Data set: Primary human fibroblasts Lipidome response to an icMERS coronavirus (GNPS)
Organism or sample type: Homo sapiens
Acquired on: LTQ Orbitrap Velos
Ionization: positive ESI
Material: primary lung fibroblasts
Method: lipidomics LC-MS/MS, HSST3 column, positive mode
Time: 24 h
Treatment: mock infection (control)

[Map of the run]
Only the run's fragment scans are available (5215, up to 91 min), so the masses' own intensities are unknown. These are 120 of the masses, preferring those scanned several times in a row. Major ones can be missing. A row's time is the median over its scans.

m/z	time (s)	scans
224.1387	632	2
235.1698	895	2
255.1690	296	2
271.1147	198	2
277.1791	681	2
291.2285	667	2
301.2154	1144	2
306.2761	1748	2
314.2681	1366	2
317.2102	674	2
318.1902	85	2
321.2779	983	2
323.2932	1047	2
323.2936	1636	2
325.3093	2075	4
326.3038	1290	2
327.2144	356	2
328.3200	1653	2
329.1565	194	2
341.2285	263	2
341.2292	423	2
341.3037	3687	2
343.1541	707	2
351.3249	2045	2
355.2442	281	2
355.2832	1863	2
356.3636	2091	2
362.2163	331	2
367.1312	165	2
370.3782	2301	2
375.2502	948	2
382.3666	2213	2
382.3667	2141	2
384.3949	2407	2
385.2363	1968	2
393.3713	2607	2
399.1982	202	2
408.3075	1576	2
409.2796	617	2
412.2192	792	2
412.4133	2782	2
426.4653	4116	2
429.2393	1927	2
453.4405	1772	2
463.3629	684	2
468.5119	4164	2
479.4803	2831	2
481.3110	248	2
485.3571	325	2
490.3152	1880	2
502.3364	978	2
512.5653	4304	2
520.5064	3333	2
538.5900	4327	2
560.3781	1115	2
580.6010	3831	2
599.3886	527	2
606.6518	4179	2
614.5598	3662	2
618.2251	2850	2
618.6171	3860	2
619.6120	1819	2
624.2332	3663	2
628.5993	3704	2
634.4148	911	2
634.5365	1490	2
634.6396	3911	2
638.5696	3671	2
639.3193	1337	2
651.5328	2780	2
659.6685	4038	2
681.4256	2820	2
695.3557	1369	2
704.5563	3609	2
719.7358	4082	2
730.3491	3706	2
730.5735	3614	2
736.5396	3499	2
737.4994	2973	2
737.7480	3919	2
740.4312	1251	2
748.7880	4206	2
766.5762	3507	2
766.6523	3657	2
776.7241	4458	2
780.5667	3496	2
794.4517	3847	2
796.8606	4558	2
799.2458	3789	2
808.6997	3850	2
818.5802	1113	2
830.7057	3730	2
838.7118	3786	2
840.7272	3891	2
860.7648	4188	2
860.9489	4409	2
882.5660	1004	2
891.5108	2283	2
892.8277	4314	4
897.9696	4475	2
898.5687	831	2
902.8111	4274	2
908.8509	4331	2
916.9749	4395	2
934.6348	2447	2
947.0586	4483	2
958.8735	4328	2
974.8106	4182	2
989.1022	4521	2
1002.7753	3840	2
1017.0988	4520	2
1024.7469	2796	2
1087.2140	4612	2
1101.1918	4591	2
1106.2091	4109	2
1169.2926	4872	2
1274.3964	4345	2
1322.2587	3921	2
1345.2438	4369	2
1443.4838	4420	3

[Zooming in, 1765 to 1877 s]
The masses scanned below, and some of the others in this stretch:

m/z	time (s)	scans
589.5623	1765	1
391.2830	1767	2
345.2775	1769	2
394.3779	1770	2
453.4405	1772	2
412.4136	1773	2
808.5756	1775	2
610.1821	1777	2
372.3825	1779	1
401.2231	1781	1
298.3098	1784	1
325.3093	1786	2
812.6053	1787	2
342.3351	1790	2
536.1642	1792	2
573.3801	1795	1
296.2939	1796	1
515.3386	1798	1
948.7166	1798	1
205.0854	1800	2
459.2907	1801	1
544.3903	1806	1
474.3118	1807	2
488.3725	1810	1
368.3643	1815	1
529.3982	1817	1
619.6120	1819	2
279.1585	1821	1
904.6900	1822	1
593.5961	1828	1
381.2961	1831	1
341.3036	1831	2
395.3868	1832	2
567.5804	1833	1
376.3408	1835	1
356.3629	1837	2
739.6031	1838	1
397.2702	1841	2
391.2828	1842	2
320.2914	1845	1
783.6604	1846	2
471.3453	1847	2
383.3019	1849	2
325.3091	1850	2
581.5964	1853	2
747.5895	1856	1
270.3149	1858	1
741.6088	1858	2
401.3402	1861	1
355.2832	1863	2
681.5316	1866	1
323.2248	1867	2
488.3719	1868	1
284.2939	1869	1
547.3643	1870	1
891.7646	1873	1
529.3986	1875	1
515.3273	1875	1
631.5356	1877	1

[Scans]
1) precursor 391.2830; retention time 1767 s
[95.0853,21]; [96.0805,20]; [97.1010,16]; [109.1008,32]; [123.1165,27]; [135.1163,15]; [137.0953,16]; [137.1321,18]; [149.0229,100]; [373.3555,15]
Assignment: Ion C24H39O4+, likely [M+H]+ of C24H38O4; structure open. Estimated probability 0.85.
Peak formulas, by exact mass: m/z 95.0853 C7H11+; m/z 97.1010 C7H13+; m/z 109.1008 C8H13+; m/z 123.1165 C9H15+; m/z 135.1163 C10H15+; m/z 137.0953 C9H13O+; m/z 137.1321 C10H17+; m/z 149.0229 C8H5O3+
Chance of each structure for C24H38O4 [M+H]+: Dioctyl Phthalate, CCCCCCCCOC(=O)c1ccccc1C(=O)OCCCCCCCC (17%); CC(C)=CCCC(C)=CCCC(C)=CCCC(C)=CCOC(=O)CCC(=O)O (5%); C=C1CCCC(C)(C)C1CCC(C)=CCCC(C)=CCOC(=O)CC(=O)OC (3%); something else (75%)

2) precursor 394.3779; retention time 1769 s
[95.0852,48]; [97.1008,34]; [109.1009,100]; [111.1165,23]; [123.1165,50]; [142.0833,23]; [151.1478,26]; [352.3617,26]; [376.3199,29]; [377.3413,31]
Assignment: Small ions: 151.1478 C11H19+, 123.1165 C9H15+, 111.1165 C8H15+, 109.1009 C8H13+, 97.1008 C7H13+, 95.0852 C7H11+. Ranked ion formulas (unconfirmed): C24H48N3O+, score 0.19. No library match.

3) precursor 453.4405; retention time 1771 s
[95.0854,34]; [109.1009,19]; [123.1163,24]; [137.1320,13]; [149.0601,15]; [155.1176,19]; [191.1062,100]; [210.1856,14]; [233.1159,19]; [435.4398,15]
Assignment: Ion formula probably C28H57N2O2+. This scan alone may not settle the call.

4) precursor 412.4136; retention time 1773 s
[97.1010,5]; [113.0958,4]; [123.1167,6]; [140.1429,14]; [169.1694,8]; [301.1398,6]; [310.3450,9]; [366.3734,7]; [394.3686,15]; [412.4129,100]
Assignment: Ion formula probably C26H54NO2+. This scan alone may not settle the call. Estimated probability 0.68.
Peak formulas, by exact mass: m/z 97.1010 C7H13+; m/z 113.0958 C7H13O+; m/z 123.1167 C9H15+; m/z 310.3450 C21H44N+; m/z 366.3734 C24H48NO+; m/z 412.4129 C26H54NO2+ precursor

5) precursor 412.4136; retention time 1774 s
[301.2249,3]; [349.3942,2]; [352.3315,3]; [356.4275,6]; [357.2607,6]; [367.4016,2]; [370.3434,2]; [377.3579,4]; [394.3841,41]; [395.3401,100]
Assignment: Ion formula probably C26H54NO2+. This scan alone may not settle the call. Some main peaks are unassigned, so the spectrum may be mixed.

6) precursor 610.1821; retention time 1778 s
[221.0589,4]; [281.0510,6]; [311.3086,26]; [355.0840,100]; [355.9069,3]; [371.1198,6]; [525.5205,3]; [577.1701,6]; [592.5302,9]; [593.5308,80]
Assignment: Likely siloxane background ion. This scan alone may not settle the call. Estimated probability 0.93.

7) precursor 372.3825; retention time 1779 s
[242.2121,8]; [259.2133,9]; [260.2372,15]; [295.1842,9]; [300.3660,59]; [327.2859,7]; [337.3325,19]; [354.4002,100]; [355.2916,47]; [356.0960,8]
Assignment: Ion formula probably C23H50NO2+.

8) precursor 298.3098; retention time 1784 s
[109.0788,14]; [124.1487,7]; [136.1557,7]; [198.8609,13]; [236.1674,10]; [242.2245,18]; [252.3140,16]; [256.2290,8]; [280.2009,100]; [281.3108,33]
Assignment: Ion formula probably C19H40NO+.

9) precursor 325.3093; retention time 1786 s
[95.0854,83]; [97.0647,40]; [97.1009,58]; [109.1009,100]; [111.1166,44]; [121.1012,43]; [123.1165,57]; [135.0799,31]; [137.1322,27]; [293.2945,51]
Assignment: Ion C21H41O2+, likely [M+H]+ of C21H40O2; structure open. Estimated probability 0.83.
Peak formulas, by exact mass: m/z 95.0854 C7H11+; m/z 97.0647 C6H9O+; m/z 97.1009 C7H13+; m/z 109.1009 C8H13+; m/z 111.1166 C8H15+; m/z 121.1012 C9H13+; m/z 123.1165 C9H15+; m/z 137.1322 C10H17+

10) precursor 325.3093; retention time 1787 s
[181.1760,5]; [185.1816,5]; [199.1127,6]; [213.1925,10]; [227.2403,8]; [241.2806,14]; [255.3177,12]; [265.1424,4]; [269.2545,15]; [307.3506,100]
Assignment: Ion formula probably C21H41O2+. This scan alone may not settle the call. Some main peaks are unassigned, so the spectrum may be mixed.

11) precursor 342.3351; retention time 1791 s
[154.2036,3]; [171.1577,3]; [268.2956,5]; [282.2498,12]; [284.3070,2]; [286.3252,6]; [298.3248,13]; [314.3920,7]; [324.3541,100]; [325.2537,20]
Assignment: Ion formula probably C21H44NO2+. Some main peaks are unassigned, so the spectrum may be mixed.

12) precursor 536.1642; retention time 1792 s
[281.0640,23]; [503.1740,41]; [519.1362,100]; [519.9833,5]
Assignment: Likely siloxane background ion. This scan alone may not settle the call. Estimated probability 0.93.

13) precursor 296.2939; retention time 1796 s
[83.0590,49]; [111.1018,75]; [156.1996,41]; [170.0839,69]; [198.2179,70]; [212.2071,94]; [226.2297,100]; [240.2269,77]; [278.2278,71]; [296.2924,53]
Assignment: Ion formula probably C19H38NO+. Some main peaks are unassigned, so the spectrum may be mixed.

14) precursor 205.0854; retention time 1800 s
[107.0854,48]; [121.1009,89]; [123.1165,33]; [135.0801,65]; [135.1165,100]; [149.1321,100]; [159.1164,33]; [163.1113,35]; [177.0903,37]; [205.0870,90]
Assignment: The ion is C12H13O3+.

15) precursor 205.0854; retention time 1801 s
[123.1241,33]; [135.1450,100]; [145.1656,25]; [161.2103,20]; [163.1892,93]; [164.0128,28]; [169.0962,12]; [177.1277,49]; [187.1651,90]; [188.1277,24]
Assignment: The ion is C12H13O3+. This scan alone may not settle the call. Some main peaks are unassigned, so the spectrum may be mixed.

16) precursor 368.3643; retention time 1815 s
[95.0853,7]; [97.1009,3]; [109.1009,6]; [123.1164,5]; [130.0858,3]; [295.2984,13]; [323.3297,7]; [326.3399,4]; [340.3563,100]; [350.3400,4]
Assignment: Small ions: 109.1009 C8H13+, 95.0853 C7H11+. No confident formula. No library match.

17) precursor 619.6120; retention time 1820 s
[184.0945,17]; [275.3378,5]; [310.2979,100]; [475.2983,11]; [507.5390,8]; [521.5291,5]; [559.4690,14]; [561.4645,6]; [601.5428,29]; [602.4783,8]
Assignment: Ranked ion formulas (unconfirmed): C40H79N2O2+, score 0.09. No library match.

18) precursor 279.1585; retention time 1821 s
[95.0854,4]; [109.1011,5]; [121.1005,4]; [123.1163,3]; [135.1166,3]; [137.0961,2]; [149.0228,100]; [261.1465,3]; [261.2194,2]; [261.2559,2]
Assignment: Ion C16H23O4+, likely [M+H]+ of C16H22O4; structure open. Estimated probability 0.96.
Peak formulas, by exact mass: m/z 109.1011 C8H13+; m/z 149.0228 C8H5O3+

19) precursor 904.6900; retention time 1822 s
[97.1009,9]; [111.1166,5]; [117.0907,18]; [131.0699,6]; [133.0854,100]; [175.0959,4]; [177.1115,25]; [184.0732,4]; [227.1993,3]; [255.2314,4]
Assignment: [M+NH4]+ of C46H94O15; a weak lead is CCCCCCCCCCCCCCCCCCOCCOCCOCCOCCOCCOCCOCCOCCOCCOCCOCCOCCOCCOCCO or something close to it. Estimated probability 0.52.
Peak formulas, by exact mass: m/z 97.1009 C7H13+; m/z 111.1166 C8H15+; m/z 117.0907 C6H13O2+; m/z 131.0699 C6H11O3+; m/z 133.0854 C6H13O3+; m/z 175.0959 C8H15O4+; m/z 177.1115 C8H17O4+; m/z 255.2314 C16H31O2+
Chance of each structure for C46H94O15 [M+NH4]+: CCCCCCCCCCCCCCCCCCOCCOCCOCCOCCOCCOCCOCCOCCOCCOCCOCCOCCOCCOCCO (46%); something else (54%)

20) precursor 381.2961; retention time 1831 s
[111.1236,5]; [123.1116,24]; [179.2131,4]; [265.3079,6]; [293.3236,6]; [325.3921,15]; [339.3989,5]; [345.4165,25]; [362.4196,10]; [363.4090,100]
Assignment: Ion formula probably C21H42NaO4+. This scan alone may not settle the call.

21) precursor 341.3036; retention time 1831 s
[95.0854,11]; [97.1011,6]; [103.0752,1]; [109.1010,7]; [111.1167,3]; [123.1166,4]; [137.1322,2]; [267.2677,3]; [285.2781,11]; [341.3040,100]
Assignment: The ion is C21H41O3+. Estimated probability 1.00.
Peak formulas, by exact mass: m/z 95.0854 C7H11+; m/z 97.1011 C7H13+; m/z 103.0752 C5H11O2+; m/z 109.1010 C8H13+; m/z 111.1167 C8H15+; m/z 123.1166 C9H15+; m/z 137.1322 C10H17+; m/z 267.2677 C18H35O+; m/z 285.2781 C18H37O2+; m/z 341.3040 C21H41O3+ precursor

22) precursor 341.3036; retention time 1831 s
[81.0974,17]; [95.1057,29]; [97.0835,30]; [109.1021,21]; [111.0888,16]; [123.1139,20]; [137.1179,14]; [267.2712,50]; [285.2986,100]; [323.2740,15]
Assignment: The ion is C21H41O3+. This scan alone may not settle the call. Some main peaks are unassigned, so the spectrum may be mixed.

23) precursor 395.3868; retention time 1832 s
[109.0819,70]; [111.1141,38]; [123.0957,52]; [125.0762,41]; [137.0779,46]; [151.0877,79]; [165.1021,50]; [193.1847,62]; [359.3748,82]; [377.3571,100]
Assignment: The ion is C26H51O2+. This scan alone may not settle the call. Some main peaks are unassigned, so the spectrum may be mixed.

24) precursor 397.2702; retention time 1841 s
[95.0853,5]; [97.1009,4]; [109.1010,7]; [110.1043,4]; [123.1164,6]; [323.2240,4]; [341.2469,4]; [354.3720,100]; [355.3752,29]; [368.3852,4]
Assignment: Small ions: 123.1164 C9H15+, 109.1010 C8H13+, 95.0853 C7H11+. No confident formula. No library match.

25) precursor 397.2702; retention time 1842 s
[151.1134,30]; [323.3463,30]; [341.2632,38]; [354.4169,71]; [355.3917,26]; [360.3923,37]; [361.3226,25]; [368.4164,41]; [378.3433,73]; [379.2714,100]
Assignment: No confident formula. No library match.

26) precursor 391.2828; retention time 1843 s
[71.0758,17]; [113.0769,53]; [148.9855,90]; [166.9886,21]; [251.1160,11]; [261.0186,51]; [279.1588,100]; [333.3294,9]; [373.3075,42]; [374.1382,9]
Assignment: Ion formula probably C24H39O4+. Some main peaks are unassigned, so the spectrum may be mixed.

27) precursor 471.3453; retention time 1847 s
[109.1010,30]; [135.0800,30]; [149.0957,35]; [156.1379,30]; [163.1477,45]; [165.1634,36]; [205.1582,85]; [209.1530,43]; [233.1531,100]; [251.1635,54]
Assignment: Ion C30H47O4+, likely [M+H]+ of C30H46O4; structure open. Estimated probability 0.80.
Peak formulas, by exact mass: m/z 109.1010 C8H13+; m/z 135.0800 C9H11O+; m/z 149.0957 C10H13O+; m/z 163.1477 C12H19+; m/z 165.1634 C12H21+; m/z 205.1582 C14H21O+; m/z 209.1530 C13H21O2+; m/z 233.1531 C15H21O2+; m/z 251.1635 C15H23O3+

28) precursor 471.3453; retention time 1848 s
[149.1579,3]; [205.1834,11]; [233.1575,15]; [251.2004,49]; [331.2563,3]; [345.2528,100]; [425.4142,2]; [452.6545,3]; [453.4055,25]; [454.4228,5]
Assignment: The ion is C30H47O4+. This scan alone may not settle the call. Some main peaks are unassigned, so the spectrum may be mixed.

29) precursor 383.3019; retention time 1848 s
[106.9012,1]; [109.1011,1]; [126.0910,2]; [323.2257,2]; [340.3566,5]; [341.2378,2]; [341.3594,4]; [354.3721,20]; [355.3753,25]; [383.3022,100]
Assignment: Small ions: 126.0910 C7H12NO+, 109.1011 C8H13+. No confident formula. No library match.

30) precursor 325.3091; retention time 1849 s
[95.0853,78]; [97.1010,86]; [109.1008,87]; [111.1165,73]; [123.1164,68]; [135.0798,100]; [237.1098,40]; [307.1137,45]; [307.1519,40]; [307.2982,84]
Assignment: Ion C21H41O2+, likely [M+H]+ of C21H40O2; structure open. Estimated probability 0.90.
Peak formulas, by exact mass: m/z 95.0853 C7H11+; m/z 97.1010 C7H13+; m/z 109.1008 C8H13+; m/z 111.1165 C8H15+; m/z 123.1164 C9H15+; m/z 307.2982 C21H39O+

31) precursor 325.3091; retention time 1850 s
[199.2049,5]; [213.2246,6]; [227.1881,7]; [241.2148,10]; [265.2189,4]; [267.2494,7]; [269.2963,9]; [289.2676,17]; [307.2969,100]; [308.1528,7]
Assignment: Ion formula probably C21H41O2+.

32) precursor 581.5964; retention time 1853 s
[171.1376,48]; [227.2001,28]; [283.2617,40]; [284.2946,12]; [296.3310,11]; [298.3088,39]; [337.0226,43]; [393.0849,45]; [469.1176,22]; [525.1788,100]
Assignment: No confident formula. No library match.

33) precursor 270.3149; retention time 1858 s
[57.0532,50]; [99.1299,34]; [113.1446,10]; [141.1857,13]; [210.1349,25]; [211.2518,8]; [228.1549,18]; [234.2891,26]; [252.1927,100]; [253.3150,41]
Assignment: Ion formula probably C18H40N+. Some main peaks are unassigned, so the spectrum may be mixed.

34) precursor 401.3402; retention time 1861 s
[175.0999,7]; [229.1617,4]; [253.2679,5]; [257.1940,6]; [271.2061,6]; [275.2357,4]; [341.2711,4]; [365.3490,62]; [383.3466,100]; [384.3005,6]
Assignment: The ion is C27H45O2+. This scan alone may not settle the call. Some main peaks are unassigned, so the spectrum may be mixed.

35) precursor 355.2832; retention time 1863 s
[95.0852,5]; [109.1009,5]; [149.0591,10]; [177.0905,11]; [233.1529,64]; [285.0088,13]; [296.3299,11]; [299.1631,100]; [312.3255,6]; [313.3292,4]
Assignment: Ion formula probably C21H39O4+. This spectrum alone may not be enough to confirm it.

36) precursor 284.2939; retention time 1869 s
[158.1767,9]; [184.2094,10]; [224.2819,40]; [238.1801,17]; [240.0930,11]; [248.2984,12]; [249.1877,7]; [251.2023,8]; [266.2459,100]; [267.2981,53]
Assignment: Ion formula probably C18H38NO+.

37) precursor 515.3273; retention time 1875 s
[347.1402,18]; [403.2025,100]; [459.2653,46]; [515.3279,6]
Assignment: Ion C31H48O4P+, likely [M+H]+ of C31H47O4P; structure open. Estimated probability 0.85.
Peak formulas, by exact mass: m/z 347.1402 C19H24O4P+; m/z 403.2025 C23H32O4P+; m/z 459.2653 C27H40O4P+; m/z 515.3279 C31H48O4P+ precursor

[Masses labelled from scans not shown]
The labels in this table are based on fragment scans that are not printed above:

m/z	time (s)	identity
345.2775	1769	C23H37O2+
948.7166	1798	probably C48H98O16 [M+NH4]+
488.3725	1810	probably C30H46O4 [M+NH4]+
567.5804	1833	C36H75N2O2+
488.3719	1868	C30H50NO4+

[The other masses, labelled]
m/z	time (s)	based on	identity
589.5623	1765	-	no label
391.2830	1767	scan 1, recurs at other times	probably C24H38O4 [M+H]+ (perhaps background, or a peak's tail)
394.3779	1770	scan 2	no label
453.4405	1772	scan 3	tentatively C28H57N2O2+
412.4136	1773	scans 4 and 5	tentatively C26H54NO2+
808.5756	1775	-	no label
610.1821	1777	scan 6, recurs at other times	probably a siloxane background ion (perhaps background, or a peak's tail)
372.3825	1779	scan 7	tentatively C23H50NO2+
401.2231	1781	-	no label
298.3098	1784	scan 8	tentatively C19H40NO+
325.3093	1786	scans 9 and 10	probably C21H40O2 [M+H]+
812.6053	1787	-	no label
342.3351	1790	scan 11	tentatively C21H44NO2+ (the spectrum may be mixed)
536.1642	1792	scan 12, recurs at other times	probably a siloxane background ion (perhaps background, or a peak's tail)
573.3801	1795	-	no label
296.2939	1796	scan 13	tentatively C19H38NO+ (the spectrum may be mixed)
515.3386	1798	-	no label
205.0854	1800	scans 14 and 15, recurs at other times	probably C12H13O3+ (perhaps background, or a peak's tail)
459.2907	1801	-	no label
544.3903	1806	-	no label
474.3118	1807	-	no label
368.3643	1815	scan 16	no label
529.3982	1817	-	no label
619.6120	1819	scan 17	no label
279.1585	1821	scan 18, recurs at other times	probably C16H22O4 [M+H]+ (perhaps background, or a peak's tail)
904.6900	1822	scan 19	tentatively CCCCCCCCCCCCCCCCCCOCCOCCOCCOCCOCCOCCOCCOCCOCCOCCOCCOCCOCCOCCO or an isomer, C46H94O15 [M+NH4]+, usually a lab contaminant
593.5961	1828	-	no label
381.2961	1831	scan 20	tentatively C21H42NaO4+
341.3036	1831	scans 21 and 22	C21H41O3+
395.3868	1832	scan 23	probably C26H51O2+ (the spectrum may be mixed)
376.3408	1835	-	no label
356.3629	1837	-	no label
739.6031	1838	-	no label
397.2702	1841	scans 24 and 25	no label
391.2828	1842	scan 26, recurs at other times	tentatively C24H39O4+ (the spectrum may be mixed) (perhaps background, or a peak's tail)
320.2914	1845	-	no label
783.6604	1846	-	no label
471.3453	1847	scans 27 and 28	probably C30H46O4 [M+H]+
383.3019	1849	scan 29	no label
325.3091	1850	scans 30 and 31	probably C21H40O2 [M+H]+
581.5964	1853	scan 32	no label
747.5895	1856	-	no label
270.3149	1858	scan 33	tentatively C18H40N+ (the spectrum may be mixed)
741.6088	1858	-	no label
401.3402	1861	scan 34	probably C27H45O2+ (the spectrum may be mixed)
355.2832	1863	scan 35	tentatively C21H39O4+
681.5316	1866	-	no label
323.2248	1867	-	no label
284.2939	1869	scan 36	tentatively C18H38NO+
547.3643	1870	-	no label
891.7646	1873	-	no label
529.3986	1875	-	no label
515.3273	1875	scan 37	probably C31H47O4P [M+H]+
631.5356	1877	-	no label